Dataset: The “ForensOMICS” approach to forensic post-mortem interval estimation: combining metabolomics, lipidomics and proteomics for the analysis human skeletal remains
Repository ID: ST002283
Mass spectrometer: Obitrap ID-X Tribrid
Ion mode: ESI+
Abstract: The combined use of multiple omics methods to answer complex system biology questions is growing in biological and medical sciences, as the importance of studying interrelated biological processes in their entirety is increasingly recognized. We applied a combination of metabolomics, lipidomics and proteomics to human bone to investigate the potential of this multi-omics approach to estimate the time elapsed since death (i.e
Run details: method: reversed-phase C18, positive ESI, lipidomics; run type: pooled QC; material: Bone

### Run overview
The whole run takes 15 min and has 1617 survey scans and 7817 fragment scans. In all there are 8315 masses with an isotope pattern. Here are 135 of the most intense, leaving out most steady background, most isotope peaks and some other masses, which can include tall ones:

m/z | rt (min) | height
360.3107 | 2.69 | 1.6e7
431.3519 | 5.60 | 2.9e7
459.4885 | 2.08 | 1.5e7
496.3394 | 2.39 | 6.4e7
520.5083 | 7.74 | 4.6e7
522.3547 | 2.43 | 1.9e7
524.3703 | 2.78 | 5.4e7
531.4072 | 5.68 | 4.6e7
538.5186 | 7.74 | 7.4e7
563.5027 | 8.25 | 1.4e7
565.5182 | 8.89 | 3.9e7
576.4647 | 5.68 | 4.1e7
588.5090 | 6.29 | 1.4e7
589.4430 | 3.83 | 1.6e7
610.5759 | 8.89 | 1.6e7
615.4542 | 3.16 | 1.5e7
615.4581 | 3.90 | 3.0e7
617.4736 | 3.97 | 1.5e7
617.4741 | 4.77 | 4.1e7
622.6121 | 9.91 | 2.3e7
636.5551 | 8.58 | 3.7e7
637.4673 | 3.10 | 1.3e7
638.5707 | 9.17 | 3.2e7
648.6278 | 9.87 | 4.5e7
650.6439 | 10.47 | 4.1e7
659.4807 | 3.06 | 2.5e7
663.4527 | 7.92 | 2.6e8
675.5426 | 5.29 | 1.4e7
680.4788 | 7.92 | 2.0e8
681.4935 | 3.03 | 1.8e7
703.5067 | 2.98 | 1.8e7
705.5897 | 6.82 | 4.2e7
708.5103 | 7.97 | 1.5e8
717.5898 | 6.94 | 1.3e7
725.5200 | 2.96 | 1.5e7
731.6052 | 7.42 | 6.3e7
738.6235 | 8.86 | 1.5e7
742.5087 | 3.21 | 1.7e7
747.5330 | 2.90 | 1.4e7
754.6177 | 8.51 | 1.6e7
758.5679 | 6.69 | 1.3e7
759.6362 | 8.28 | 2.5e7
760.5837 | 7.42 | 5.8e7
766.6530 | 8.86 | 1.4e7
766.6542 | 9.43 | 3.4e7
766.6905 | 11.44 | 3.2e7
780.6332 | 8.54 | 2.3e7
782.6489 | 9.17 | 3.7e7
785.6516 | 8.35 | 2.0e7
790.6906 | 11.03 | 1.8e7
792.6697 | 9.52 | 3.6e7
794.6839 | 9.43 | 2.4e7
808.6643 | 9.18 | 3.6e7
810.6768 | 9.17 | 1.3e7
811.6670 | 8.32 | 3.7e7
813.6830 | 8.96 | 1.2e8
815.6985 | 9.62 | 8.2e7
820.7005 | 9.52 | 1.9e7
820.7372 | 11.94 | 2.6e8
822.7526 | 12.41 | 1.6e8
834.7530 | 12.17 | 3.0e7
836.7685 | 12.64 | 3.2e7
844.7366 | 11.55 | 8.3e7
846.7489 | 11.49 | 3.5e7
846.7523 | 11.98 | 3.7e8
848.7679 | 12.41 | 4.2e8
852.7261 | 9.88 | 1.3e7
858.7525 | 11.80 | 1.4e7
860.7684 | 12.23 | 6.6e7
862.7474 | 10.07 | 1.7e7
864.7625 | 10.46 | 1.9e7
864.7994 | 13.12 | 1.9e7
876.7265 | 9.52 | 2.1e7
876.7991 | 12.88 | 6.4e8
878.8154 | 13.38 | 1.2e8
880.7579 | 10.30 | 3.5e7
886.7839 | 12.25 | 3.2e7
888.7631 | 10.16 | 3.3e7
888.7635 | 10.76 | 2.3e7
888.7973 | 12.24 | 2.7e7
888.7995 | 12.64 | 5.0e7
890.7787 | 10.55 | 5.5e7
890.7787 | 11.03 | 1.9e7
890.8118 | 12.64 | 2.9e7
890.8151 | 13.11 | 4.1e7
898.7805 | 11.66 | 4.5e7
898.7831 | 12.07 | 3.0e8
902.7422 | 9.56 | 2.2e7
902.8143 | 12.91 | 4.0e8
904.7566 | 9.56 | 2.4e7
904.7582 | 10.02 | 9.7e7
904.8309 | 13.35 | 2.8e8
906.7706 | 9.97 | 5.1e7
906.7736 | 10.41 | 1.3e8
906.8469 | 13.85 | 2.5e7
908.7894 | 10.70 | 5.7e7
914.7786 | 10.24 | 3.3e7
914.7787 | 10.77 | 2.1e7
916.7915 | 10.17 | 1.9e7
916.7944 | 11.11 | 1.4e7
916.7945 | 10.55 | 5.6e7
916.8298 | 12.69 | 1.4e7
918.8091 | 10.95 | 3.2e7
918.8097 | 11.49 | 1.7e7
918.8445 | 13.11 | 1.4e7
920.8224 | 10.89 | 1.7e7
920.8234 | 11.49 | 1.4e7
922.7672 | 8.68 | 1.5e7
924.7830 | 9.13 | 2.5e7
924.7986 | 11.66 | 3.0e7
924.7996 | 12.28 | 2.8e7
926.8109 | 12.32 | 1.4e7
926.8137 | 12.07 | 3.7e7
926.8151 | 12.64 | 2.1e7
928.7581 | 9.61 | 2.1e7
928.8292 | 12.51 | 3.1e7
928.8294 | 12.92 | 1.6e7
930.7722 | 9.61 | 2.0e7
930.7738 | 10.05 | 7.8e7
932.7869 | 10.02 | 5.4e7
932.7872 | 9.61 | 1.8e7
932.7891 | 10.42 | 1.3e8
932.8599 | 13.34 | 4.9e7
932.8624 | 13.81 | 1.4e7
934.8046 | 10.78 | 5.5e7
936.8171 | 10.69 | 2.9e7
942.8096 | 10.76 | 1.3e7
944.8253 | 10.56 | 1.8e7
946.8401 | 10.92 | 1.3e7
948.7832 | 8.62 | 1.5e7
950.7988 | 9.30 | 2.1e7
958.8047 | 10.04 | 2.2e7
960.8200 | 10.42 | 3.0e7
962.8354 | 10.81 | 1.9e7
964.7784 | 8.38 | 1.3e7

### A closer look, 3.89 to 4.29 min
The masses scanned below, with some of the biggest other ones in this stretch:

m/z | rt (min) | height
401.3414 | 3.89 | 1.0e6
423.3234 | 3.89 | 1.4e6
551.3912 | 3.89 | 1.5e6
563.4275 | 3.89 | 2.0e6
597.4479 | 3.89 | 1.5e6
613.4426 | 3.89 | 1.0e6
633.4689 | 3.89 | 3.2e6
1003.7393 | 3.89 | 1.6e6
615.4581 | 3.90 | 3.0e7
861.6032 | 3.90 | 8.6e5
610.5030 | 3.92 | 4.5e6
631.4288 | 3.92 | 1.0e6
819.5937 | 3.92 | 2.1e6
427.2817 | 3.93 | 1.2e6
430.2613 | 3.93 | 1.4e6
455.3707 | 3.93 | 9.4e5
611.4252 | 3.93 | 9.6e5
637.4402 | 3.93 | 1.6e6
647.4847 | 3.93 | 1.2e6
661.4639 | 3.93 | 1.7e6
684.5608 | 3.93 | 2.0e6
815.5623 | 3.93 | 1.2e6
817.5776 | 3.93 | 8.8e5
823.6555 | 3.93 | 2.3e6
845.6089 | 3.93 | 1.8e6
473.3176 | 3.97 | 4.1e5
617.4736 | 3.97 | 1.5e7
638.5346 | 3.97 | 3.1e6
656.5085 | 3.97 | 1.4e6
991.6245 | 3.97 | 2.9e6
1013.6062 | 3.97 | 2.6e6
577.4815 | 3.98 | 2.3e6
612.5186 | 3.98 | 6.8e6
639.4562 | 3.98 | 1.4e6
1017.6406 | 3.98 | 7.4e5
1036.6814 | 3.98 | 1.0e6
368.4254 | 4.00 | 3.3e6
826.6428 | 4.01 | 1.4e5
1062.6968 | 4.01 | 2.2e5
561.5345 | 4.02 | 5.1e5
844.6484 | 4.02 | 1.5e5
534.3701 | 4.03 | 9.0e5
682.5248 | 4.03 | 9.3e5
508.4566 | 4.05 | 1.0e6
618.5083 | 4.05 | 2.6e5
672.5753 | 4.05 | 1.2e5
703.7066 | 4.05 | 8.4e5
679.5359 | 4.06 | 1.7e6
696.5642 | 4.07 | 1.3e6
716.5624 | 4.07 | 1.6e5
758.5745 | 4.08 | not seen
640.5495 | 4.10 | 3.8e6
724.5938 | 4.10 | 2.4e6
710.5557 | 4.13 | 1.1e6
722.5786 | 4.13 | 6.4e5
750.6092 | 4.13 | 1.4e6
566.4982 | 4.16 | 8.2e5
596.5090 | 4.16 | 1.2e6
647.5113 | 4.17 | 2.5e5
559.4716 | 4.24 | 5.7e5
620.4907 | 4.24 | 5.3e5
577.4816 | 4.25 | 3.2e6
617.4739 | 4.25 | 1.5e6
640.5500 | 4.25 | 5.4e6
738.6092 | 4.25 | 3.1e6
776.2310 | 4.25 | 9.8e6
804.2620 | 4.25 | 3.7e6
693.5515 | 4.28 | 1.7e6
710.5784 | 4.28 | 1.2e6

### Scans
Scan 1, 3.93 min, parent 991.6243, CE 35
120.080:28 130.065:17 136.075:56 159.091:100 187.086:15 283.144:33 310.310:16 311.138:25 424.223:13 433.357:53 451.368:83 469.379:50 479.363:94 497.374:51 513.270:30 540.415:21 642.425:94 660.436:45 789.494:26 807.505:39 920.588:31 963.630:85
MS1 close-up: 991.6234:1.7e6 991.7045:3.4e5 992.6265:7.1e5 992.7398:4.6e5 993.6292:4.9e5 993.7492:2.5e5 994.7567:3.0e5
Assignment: Tentative composition C58H83N6O8+.
Peak assignments:
  120.080 C8H10N+
  130.065 C9H8N+
  136.075 C8H10NO+
  159.091 C10H11N2+
  187.086 C11H11N2O+
  283.144 C17H19N2O2+
  310.310 C20H40NO+
  311.138 C18H19N2O3+
  433.357 C30H45N2+
  451.368 C30H47N2O+
  469.379 C30H49N2O2+
  479.363 C31H47N2O2+
  497.374 C31H49N2O3+
  513.270 C27H37N4O6+
  642.425 C40H56N3O4+
  660.436 C40H58N3O5+
  789.494 C49H65N4O5+
  807.505 C49H67N4O6+
  920.588 C55H78N5O7+ (C3H5NO lost)
  963.630 C57H83N6O7+ (CO lost)

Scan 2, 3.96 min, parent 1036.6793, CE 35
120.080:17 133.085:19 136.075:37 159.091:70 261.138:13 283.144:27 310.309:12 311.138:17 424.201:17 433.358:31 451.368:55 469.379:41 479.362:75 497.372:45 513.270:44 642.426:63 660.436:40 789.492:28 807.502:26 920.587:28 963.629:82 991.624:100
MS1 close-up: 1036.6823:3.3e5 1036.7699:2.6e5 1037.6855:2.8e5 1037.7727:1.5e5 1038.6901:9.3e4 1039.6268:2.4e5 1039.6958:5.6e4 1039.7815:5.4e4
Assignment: Low-mass fragments fit 159.091 C10H11N2+, 136.075 C8H10NO+, 133.085 C6H13O3+, 120.080 C8H10N+. Possible markers: 159.091 (tryptophan immonium), 136.075 (tyrosine immonium), 133.085 (polyethylene glycol unit).

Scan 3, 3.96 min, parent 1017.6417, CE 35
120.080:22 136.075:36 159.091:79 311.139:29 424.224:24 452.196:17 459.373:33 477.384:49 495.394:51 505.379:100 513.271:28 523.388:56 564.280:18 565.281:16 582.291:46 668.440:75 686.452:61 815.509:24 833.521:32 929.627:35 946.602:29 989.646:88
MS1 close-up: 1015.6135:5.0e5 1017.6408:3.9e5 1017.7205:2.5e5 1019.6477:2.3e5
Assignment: Mass differences fit CO to 989.646. Low-mass fragments fit 159.091 C10H11N2+, 136.075 C8H10NO+, 120.080 C8H10N+. Possible markers: 159.091 (tryptophan immonium), 136.075 (tyrosine immonium), 120.080 (phenylalanine immonium).

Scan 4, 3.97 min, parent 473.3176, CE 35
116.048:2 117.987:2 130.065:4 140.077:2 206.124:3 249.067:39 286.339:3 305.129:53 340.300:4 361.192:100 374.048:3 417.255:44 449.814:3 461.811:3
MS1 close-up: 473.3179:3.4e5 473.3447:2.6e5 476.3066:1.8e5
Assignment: Likely formula C29H45O3P ([M+H]+, ion C29H46O3P+). Likely class: Benzene and substituted derivatives.
Structure candidates for C29H45O3P [M+H]+, most likely first:
  CC(C)(C)c1ccc(OP(C)(=O)Oc2ccc(C(C)(C)C)cc2C(C)(C)C)c(C(C)(C)C)c1 (0.25)
  bis(2,4-ditert-butylphenyl) methyl phosphite, COP(Oc1ccc(C(C)(C)C)cc1C(C)(C)C)Oc1ccc(C(C)(C)C)cc1C(C)(C)C (0.14)
  Cc1cc(C(C)(C)C)c(OP(O)Oc2ccc(C(C)(C)C)cc2C(C)(C)C)c(C(C)(C)C)c1 (0.11)
  none of these (0.50)
Peak assignments:
  249.067 C13H14O3P+
  305.129 C17H22O3P+
  361.192 C21H30O3P+
  417.255 C25H38O3P+ (C4H8 lost)

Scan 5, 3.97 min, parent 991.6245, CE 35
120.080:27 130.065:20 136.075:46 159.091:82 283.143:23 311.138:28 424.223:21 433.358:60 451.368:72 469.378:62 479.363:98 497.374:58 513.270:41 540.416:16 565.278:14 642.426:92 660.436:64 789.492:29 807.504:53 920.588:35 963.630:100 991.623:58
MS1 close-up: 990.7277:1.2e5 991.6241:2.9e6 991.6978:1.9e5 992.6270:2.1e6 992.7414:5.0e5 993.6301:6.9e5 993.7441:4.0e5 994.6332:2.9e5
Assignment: Tentative composition C58H83N6O8+.
Peak assignments:
  120.080 C8H10N+
  130.065 C9H8N+
  136.075 C8H10NO+
  159.091 C10H11N2+
  283.143 C17H19N2O2+
  311.138 C18H19N2O3+
  433.358 C30H45N2+
  451.368 C30H47N2O+
  469.378 C30H49N2O2+
  479.363 C31H47N2O2+
  497.374 C31H49N2O3+
  642.426 C40H56N3O4+
  660.436 C40H58N3O5+
  789.492 C49H65N4O5+
  807.504 C49H67N4O6+
  920.588 C55H78N5O7+ (C3H5NO lost)
  963.630 C57H83N6O7+ (CO lost)
  991.623 C58H83N6O8+ precursor

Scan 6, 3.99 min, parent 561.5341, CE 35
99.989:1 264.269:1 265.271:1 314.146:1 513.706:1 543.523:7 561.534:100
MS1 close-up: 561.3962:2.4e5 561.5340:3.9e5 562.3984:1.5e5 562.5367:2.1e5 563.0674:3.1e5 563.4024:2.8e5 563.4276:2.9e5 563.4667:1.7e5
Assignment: Tentative composition C36H69N2O2+.
Structure candidates for C36H68N2O2 [M+H]+, most likely first:
  N-[4-[[(Z)-hexadec-9-enoyl]amino]butyl]hexadec-9-enamide, CCCCCCC=CCCCCCCCC(=O)NCCCCNC(=O)CCCCCCCC=CCCCCCC (0.11)
  none of these (0.89)
Peak assignments:
  543.523 C36H67N2O+ (H2O lost)
  561.534 C36H69N2O2+ precursor

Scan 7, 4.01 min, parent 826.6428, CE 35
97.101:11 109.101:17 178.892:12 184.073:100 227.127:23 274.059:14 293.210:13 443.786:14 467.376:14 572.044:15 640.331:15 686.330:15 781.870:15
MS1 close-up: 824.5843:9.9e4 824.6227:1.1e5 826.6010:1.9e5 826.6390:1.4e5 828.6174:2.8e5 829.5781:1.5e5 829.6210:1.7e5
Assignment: Low-mass fragments fit 109.101 C8H13+, 97.101 C7H13+. The spectrum may be mixed.

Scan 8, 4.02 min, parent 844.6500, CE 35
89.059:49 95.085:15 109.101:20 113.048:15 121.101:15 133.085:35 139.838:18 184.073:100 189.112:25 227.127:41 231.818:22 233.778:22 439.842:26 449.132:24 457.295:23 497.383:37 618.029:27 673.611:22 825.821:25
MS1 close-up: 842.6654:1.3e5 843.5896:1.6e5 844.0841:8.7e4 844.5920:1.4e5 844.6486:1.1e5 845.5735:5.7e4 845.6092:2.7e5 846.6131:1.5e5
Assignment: Low-mass fragments fit 133.085 C6H13O3+, 121.101 C9H13+, 109.101 C8H13+, 95.085 C7H11+, 89.059 C4H9O2+. Possible markers: 133.085 (polyethylene glycol unit), 89.059 (polyethylene glycol unit). The spectrum may be mixed.

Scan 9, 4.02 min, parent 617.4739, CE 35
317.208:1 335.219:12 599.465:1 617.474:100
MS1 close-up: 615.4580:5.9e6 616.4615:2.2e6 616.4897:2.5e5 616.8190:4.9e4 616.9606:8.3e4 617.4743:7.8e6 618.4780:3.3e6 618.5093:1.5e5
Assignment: Likely formula C36H66O6 ([M+Na]+, ion C36H66NaO6+). This ion alone may not settle the call.
Peak assignments:
  317.208 C18H30NaO3+
  335.219 C18H32NaO4+
  599.465 C36H64NaO5+ (H2O lost)
  617.474 C36H66NaO6+ precursor

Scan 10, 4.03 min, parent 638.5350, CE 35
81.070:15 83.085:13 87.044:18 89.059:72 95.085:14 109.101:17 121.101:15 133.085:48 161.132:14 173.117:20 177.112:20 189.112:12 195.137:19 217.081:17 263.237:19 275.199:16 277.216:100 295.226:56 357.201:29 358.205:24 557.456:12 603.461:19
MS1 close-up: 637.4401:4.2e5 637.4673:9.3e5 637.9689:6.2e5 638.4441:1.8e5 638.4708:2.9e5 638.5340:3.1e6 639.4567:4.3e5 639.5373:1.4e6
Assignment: Low-mass fragments fit 173.117 C9H17O3+, 161.132 C12H17+, 133.085 C6H13O3+, 121.101 C9H13+, 109.101 C8H13+, 95.085 C7H11+, 89.059 C4H9O2+, 87.044 C4H7O2+, 83.085 C6H11+, 81.070 C6H9+. Possible markers: 133.085 (polyethylene glycol unit), 89.059 (polyethylene glycol unit).

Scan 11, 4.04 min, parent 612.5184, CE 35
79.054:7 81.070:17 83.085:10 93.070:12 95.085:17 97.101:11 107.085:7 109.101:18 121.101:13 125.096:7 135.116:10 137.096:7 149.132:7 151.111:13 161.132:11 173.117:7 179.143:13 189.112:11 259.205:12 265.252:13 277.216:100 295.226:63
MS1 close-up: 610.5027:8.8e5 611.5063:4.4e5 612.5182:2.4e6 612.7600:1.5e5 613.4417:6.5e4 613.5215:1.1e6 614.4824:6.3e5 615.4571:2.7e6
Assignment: Elutes with scan 9, and the two masses fit one molecule, C36H66O6, as [M+Na]+ there and [M+NH4]+ here. That would make the ion C36H70NO6+.
Peak assignments:
  79.054 C6H7+
  81.070 C6H9+
  83.085 C6H11+
  93.070 C7H9+
  95.085 C7H11+
  97.101 C7H13+
  107.085 C8H11+
  109.101 C8H13+
  121.101 C9H13+
  125.096 C8H13O+
  135.116 C10H15+
  137.096 C9H13O+
  149.132 C11H17+
  151.111 C10H15O+
  161.132 C12H17+
  173.117 C9H17O3+
  179.143 C12H19O+
  189.112 C9H17O4+
  259.205 C18H27O+
  265.252 C18H33O+
  277.216 C18H29O2+
  295.226 C18H31O3+

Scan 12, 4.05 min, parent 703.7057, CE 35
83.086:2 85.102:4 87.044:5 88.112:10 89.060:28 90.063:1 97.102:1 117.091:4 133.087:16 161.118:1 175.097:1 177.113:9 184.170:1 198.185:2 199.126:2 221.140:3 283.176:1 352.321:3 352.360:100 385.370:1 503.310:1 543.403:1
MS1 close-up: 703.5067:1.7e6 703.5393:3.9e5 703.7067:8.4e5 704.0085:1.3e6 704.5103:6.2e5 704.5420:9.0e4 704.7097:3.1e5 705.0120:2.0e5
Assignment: Tentative composition C46H91N2O2+. This ion alone may not settle the call. The spectrum may be mixed.

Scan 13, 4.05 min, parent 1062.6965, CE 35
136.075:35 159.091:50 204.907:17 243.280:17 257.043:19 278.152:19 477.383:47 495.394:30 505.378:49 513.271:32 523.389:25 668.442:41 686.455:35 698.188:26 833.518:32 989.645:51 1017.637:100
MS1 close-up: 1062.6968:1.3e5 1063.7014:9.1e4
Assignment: Mass differences fit C2H7N to 1017.637. Low-mass fragments fit 159.091 C10H11N2+, 136.075 C8H10NO+. Possible markers: 159.091 (tryptophan immonium), 136.075 (tyrosine immonium).

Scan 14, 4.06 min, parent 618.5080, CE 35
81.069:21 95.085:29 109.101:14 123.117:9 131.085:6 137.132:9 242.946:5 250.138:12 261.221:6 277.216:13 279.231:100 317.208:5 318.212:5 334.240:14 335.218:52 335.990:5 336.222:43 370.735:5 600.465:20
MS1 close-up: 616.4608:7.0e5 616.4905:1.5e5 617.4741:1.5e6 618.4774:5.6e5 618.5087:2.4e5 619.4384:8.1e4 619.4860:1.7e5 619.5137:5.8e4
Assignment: Low-mass fragments fit 137.132 C10H17+, 131.085 C10H11+, 123.117 C9H15+, 109.101 C8H13+, 95.085 C7H11+, 81.069 C6H9+. The spectrum may be mixed.

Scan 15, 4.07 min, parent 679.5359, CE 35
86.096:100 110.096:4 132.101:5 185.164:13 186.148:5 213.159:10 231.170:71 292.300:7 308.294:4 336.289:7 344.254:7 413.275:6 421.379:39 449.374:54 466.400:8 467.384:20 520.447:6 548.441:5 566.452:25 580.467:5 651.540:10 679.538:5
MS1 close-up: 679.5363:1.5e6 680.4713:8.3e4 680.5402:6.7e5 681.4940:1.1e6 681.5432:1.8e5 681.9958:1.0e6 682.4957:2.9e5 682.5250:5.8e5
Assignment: Tentative composition C38H71N4O6+.
Peak assignments:
  86.096 C5H12N+
  110.096 C7H12N+
  132.101 C6H14NO2+
  185.164 C10H21N2O+
  186.148 C10H20NO2+
  213.159 C11H21N2O2+
  231.170 C11H23N2O3+
  292.300 C20H38N+
  308.294 C20H38NO+
  336.289 C21H38NO2+
  344.254 C17H34N3O4+
  413.275 C20H37N4O5+
  421.379 C26H49N2O2+
  449.374 C27H49N2O3+
  466.400 C27H52N3O3+
  467.384 C27H51N2O4+
  548.441 C32H58N3O4+
  580.467 C33H62N3O5+ (C5H9NO lost)
  651.540 C37H71N4O5+ (CO lost)
  679.538 C38H71N4O6+ precursor

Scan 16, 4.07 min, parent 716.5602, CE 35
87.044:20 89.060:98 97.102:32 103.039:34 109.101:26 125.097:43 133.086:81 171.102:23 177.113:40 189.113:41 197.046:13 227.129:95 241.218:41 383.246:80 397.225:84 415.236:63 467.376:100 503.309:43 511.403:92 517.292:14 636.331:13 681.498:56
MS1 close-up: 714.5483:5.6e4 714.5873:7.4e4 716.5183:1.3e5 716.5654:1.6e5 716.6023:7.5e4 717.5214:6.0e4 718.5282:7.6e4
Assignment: Low-mass fragments fit 109.101 C8H13+, 97.102 C7H13+, 89.060 C4H9O2+, 87.044 C4H7O2+. Possible markers: 89.060 (polyethylene glycol unit). The spectrum may be mixed.

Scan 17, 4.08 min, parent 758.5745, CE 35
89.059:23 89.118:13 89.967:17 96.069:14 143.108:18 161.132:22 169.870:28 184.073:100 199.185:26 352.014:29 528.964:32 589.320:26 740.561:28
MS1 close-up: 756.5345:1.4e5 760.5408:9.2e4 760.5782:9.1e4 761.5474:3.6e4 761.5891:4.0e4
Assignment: Low-mass fragments fit 161.132 C12H17+, 89.059 C4H9O2+. Possible markers: 89.059 (polyethylene glycol unit).

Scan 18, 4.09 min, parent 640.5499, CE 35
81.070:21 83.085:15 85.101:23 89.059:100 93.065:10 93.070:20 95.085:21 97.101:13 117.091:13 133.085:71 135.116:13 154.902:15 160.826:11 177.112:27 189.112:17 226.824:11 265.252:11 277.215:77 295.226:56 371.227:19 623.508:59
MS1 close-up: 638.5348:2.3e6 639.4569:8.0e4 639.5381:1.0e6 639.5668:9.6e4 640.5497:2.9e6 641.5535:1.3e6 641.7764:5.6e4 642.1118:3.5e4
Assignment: Low-mass fragments fit 135.116 C10H15+, 133.085 C6H13O3+, 117.091 C6H13O2+, 97.101 C7H13+, 95.085 C7H11+, 93.070 C7H9+, 89.059 C4H9O2+, 85.101 C6H13+, 83.085 C6H11+, 81.070 C6H9+. Possible markers: 133.085 (polyethylene glycol unit), 89.059 (polyethylene glycol unit).

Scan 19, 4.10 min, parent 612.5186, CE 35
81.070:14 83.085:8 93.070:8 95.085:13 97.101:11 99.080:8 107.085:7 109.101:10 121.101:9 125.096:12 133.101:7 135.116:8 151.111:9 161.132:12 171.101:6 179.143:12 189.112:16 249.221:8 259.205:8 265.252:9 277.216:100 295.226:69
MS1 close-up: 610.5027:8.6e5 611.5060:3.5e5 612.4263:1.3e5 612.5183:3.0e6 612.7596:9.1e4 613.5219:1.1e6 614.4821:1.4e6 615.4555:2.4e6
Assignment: Comes out with scan 9, and the two masses fit one molecule, C36H66O6, as [M+Na]+ there and [M+NH4]+ here. So this ion is probably C36H70NO6+.
Peak assignments:
  81.070 C6H9+
  83.085 C6H11+
  93.070 C7H9+
  95.085 C7H11+
  97.101 C7H13+
  99.080 C6H11O+
  107.085 C8H11+
  109.101 C8H13+
  121.101 C9H13+
  125.096 C8H13O+
  133.101 C10H13+
  135.116 C10H15+
  151.111 C10H15O+
  161.132 C12H17+
  171.101 C9H15O3+
  179.143 C12H19O+
  189.112 C9H17O4+
  249.221 C17H29O+
  259.205 C18H27O+
  265.252 C18H33O+
  277.216 C18H29O2+
  295.226 C18H31O3+

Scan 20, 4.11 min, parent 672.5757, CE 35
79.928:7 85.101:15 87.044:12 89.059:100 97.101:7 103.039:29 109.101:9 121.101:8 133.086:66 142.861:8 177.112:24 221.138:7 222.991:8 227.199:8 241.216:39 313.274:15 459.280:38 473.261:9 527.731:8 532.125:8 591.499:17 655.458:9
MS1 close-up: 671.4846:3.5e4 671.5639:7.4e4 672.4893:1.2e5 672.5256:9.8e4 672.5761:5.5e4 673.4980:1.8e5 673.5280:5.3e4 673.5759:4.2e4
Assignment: Tentative composition C39H78NO7+. This spectrum alone may not be enough to confirm it. The spectrum may be mixed.
Peak assignments:
  85.101 C6H13+
  87.044 C4H7O2+
  97.101 C7H13+
  103.039 C4H7O3+
  109.101 C8H13+
  121.101 C9H13+
  241.216 C15H29O2+
  313.274 C19H37O3+
  591.499 C37H67O5+

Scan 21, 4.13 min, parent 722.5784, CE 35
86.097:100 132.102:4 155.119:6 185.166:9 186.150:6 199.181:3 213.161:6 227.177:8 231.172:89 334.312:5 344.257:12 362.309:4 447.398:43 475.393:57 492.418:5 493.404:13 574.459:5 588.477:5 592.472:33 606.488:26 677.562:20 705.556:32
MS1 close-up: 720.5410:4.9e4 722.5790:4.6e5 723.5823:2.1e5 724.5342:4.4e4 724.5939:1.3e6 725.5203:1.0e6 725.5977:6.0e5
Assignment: Likely formula C40H72N4O6 ([M+NH4]+, ion C40H76N5O6+).
Peak assignments:
  86.097 C5H12N+
  231.172 C14H21N3+•
  344.257 C22H34NO2+

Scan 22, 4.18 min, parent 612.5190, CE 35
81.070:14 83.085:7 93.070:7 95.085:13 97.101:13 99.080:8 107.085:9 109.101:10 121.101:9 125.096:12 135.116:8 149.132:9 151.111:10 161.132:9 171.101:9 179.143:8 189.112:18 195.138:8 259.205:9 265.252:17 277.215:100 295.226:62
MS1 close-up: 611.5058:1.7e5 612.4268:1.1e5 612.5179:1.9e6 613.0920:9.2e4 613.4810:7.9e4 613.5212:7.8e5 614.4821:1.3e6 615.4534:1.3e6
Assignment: Elutes with scan 9, and the two masses fit one molecule, C36H66O6, as [M+Na]+ there and [M+NH4]+ here. That would make the ion C36H70NO6+.
Peak assignments:
  81.070 C6H9+
  83.085 C6H11+
  93.070 C7H9+
  95.085 C7H11+
  97.101 C7H13+
  99.080 C6H11O+
  107.085 C8H11+
  109.101 C8H13+
  121.101 C9H13+
  125.096 C8H13O+
  135.116 C10H15+
  149.132 C11H17+
  151.111 C10H15O+
  161.132 C12H17+
  171.101 C9H15O3+
  179.143 C12H19O+
  189.112 C9H17O4+
  195.138 C12H19O2+
  259.205 C18H27O+
  265.252 C18H33O+
  277.215 C18H29O2+
  295.226 C18H31O3+

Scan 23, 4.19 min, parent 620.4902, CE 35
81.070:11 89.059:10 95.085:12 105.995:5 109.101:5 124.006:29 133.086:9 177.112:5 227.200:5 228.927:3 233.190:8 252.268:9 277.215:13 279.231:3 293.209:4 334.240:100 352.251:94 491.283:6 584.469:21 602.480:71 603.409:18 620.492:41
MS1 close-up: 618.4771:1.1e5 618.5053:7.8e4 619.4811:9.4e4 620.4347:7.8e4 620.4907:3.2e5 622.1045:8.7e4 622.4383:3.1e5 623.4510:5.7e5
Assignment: Likely formula C34H69NO6S ([M+H]+, ion C34H70NO6S+). Likely class: Fatty Acyls.
Peak assignments:
  81.070 C6H9+
  95.085 C7H11+
  105.995 C2H4NO2S+
  109.101 C8H13+
  124.006 C2H6NO3S+
  227.200 C14H27O2+
  233.190 C16H25O+
  252.268 C17H34N+
  277.215 C18H29O2+
  334.240 C17H36NO3S+
  352.251 C17H38NO4S+
  584.469 C34H66NO4S+ (2 H2O lost)
  602.480 C34H68NO5S+ (H2O lost)
  620.492 C34H70NO6S+ precursor

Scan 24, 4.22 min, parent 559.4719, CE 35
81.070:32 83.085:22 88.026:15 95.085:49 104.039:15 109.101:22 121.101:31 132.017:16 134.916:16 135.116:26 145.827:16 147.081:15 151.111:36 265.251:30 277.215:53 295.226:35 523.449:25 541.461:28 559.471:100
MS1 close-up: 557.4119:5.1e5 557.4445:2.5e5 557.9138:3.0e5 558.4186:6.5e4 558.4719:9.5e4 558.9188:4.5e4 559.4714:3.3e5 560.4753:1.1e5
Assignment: Tentative composition C36H63O4+.
Peak assignments:
  81.070 C6H9+
  83.085 C6H11+
  95.085 C7H11+
  109.101 C8H13+
  121.101 C9H13+
  135.116 C10H15+
  151.111 C10H15O+
  265.251 C18H33O+
  277.215 C18H29O2+
  295.226 C18H31O3+
  523.449 C36H59O2+ (2 H2O lost)
  541.461 C36H61O3+ (H2O lost)
  559.471 C36H63O4+ precursor

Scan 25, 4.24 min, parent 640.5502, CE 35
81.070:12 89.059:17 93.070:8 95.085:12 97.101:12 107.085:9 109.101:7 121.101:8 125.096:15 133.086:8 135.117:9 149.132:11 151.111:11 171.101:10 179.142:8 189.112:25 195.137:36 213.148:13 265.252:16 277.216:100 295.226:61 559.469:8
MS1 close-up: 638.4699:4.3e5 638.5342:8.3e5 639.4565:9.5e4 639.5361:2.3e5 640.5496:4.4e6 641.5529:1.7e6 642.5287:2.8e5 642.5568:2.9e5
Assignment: Formula C38H70O6 ([M+NH4]+), rings plus double bonds: 4. No structure assigned.
Peak assignments:
  81.070 C6H9+
  93.070 C7H9+
  95.085 C7H11+
  97.101 C7H13+
  107.085 C8H11+
  109.101 C8H13+
  121.101 C9H13+
  125.096 C8H13O+
  135.117 C10H15+
  149.132 C11H17+
  151.111 C10H15O+
  171.101 C9H15O3+
  179.142 C12H19O+
  189.112 C9H17O4+
  195.137 C12H19O2+
  213.148 C12H21O3+
  265.252 C18H33O+
  277.216 C18H29O2+
  295.226 C18H31O3+
  559.469 C36H63O4+

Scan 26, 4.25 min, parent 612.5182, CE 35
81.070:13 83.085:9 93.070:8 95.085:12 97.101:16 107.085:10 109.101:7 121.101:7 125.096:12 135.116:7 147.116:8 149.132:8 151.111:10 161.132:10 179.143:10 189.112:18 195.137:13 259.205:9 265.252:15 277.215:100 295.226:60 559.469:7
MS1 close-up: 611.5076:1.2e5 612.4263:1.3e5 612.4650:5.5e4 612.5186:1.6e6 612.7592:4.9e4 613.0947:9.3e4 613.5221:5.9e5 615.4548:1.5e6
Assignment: This mass peaks at the same time as that of scan 9, and the two masses fit one molecule, C36H66O6, as [M+Na]+ there and [M+NH4]+ here. So this ion is probably C36H70NO6+.
Peak assignments:
  81.070 C6H9+
  83.085 C6H11+
  93.070 C7H9+
  95.085 C7H11+
  97.101 C7H13+
  107.085 C8H11+
  109.101 C8H13+
  121.101 C9H13+
  125.096 C8H13O+
  135.116 C10H15+
  147.116 C11H15+
  149.132 C11H17+
  151.111 C10H15O+
  161.132 C12H17+
  179.143 C12H19O+
  189.112 C9H17O4+
  195.137 C12H19O2+
  259.205 C18H27O+
  265.252 C18H33O+
  277.215 C18H29O2+
  295.226 C18H31O3+
  559.469 C36H63O4+ (2 H2O + NH3 lost)

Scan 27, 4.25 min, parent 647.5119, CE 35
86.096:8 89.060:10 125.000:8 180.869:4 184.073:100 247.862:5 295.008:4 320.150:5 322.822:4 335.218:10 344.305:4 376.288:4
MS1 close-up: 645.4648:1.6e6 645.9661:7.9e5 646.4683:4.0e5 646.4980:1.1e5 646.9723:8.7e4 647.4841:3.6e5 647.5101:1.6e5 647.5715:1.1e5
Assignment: Likely formula C35H71N2O6P ([M+H]+, ion C35H72N2O6P+). Likely class: Sphingolipids.
Peak assignments:
  86.096 C5H12N+
  125.000 C2H6O4P+
  184.073 C5H15NO4P+

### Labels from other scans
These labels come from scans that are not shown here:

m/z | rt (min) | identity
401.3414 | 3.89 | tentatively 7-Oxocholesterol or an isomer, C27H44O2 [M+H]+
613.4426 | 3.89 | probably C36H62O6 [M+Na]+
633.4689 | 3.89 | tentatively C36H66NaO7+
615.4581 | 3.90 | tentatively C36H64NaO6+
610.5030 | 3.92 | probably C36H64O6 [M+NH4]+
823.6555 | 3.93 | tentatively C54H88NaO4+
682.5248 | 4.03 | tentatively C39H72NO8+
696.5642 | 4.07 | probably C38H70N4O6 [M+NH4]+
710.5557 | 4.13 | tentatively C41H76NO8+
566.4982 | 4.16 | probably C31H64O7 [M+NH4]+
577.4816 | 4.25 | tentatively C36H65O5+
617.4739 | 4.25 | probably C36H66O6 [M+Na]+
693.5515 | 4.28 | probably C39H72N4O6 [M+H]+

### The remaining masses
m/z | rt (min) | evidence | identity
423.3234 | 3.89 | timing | probably [M+Na]+ of the molecule that gives 401.3414 (tentatively 7-Oxocholesterol or an isomer)
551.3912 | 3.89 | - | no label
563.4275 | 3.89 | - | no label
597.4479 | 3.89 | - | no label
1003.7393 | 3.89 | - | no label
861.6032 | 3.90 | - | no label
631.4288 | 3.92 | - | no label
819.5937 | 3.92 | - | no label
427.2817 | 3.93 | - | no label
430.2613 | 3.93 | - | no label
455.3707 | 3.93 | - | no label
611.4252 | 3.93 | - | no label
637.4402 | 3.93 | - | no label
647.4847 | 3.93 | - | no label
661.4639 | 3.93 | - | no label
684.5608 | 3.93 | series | probably an ethoxylated polymer, one of a series 44.026 Da apart in neutral mass
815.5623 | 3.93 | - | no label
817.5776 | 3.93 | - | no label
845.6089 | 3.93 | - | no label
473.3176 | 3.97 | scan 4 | probably C29H45O3P [M+H]+
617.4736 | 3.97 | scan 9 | probably C36H66O6 [M+Na]+
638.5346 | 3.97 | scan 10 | no label
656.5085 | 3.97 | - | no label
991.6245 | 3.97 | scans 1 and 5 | tentatively C58H83N6O8+
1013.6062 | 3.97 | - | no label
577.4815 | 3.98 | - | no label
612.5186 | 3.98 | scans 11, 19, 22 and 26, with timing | probably [M+NH4]+ of the molecule that gives 617.4736 (C36H66O6)
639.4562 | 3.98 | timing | probably [M+2Na-H]+ of the molecule that gives 617.4736 (C36H66O6)
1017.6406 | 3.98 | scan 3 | no label
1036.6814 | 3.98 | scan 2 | no label
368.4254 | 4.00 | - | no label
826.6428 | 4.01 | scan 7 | no label
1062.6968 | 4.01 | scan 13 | no label
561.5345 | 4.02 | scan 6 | tentatively C36H69N2O2+
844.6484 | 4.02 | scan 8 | no label
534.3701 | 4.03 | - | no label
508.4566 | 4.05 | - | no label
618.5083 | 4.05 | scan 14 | no label
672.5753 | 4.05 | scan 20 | tentatively C39H78NO7+ (the spectrum may be mixed)
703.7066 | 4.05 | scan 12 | tentatively C46H91N2O2+ (the spectrum may be mixed)
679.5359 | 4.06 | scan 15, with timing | probably [M+H]+ of the molecule that gives 696.5642 (C38H70N4O6)
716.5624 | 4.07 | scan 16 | no label
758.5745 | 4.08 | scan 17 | no label
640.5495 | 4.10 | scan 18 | no label
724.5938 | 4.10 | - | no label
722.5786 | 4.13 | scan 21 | probably C40H72N4O6 [M+NH4]+
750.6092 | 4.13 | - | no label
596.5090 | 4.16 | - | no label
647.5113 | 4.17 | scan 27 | probably C35H71N2O6P [M+H]+
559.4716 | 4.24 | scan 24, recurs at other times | tentatively C36H63O4+ (perhaps background, or a peak's tail)
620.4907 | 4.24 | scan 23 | probably C34H69NO6S [M+H]+
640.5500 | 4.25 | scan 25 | probably C38H70O6 [M+NH4]+
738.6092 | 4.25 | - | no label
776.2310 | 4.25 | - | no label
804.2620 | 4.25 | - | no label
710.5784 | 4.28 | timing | probably [M+NH4]+ of the molecule that gives 693.5515 (C39H72N4O6)

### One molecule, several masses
- At 3.89 min, 2 masses probably come from one molecule, tentatively 7-Oxocholesterol or an isomer (C27H44O2): 401.3414 [M+H]+ and 423.3234 [M+Na]+.
- At 3.97 min, 3 masses probably come from one molecule, C36H66O6: 617.4736 [M+Na]+, 612.5186 [M+NH4]+ and 639.4562 [M+2Na-H]+.
- At 4.07 min, 2 masses probably come from one molecule, C38H70N4O6: 696.5642 [M+NH4]+ and 679.5359 [M+H]+.
- At 4.28 min, 2 masses probably come from one molecule, C39H72N4O6: 693.5515 [M+H]+ and 710.5784 [M+NH4]+.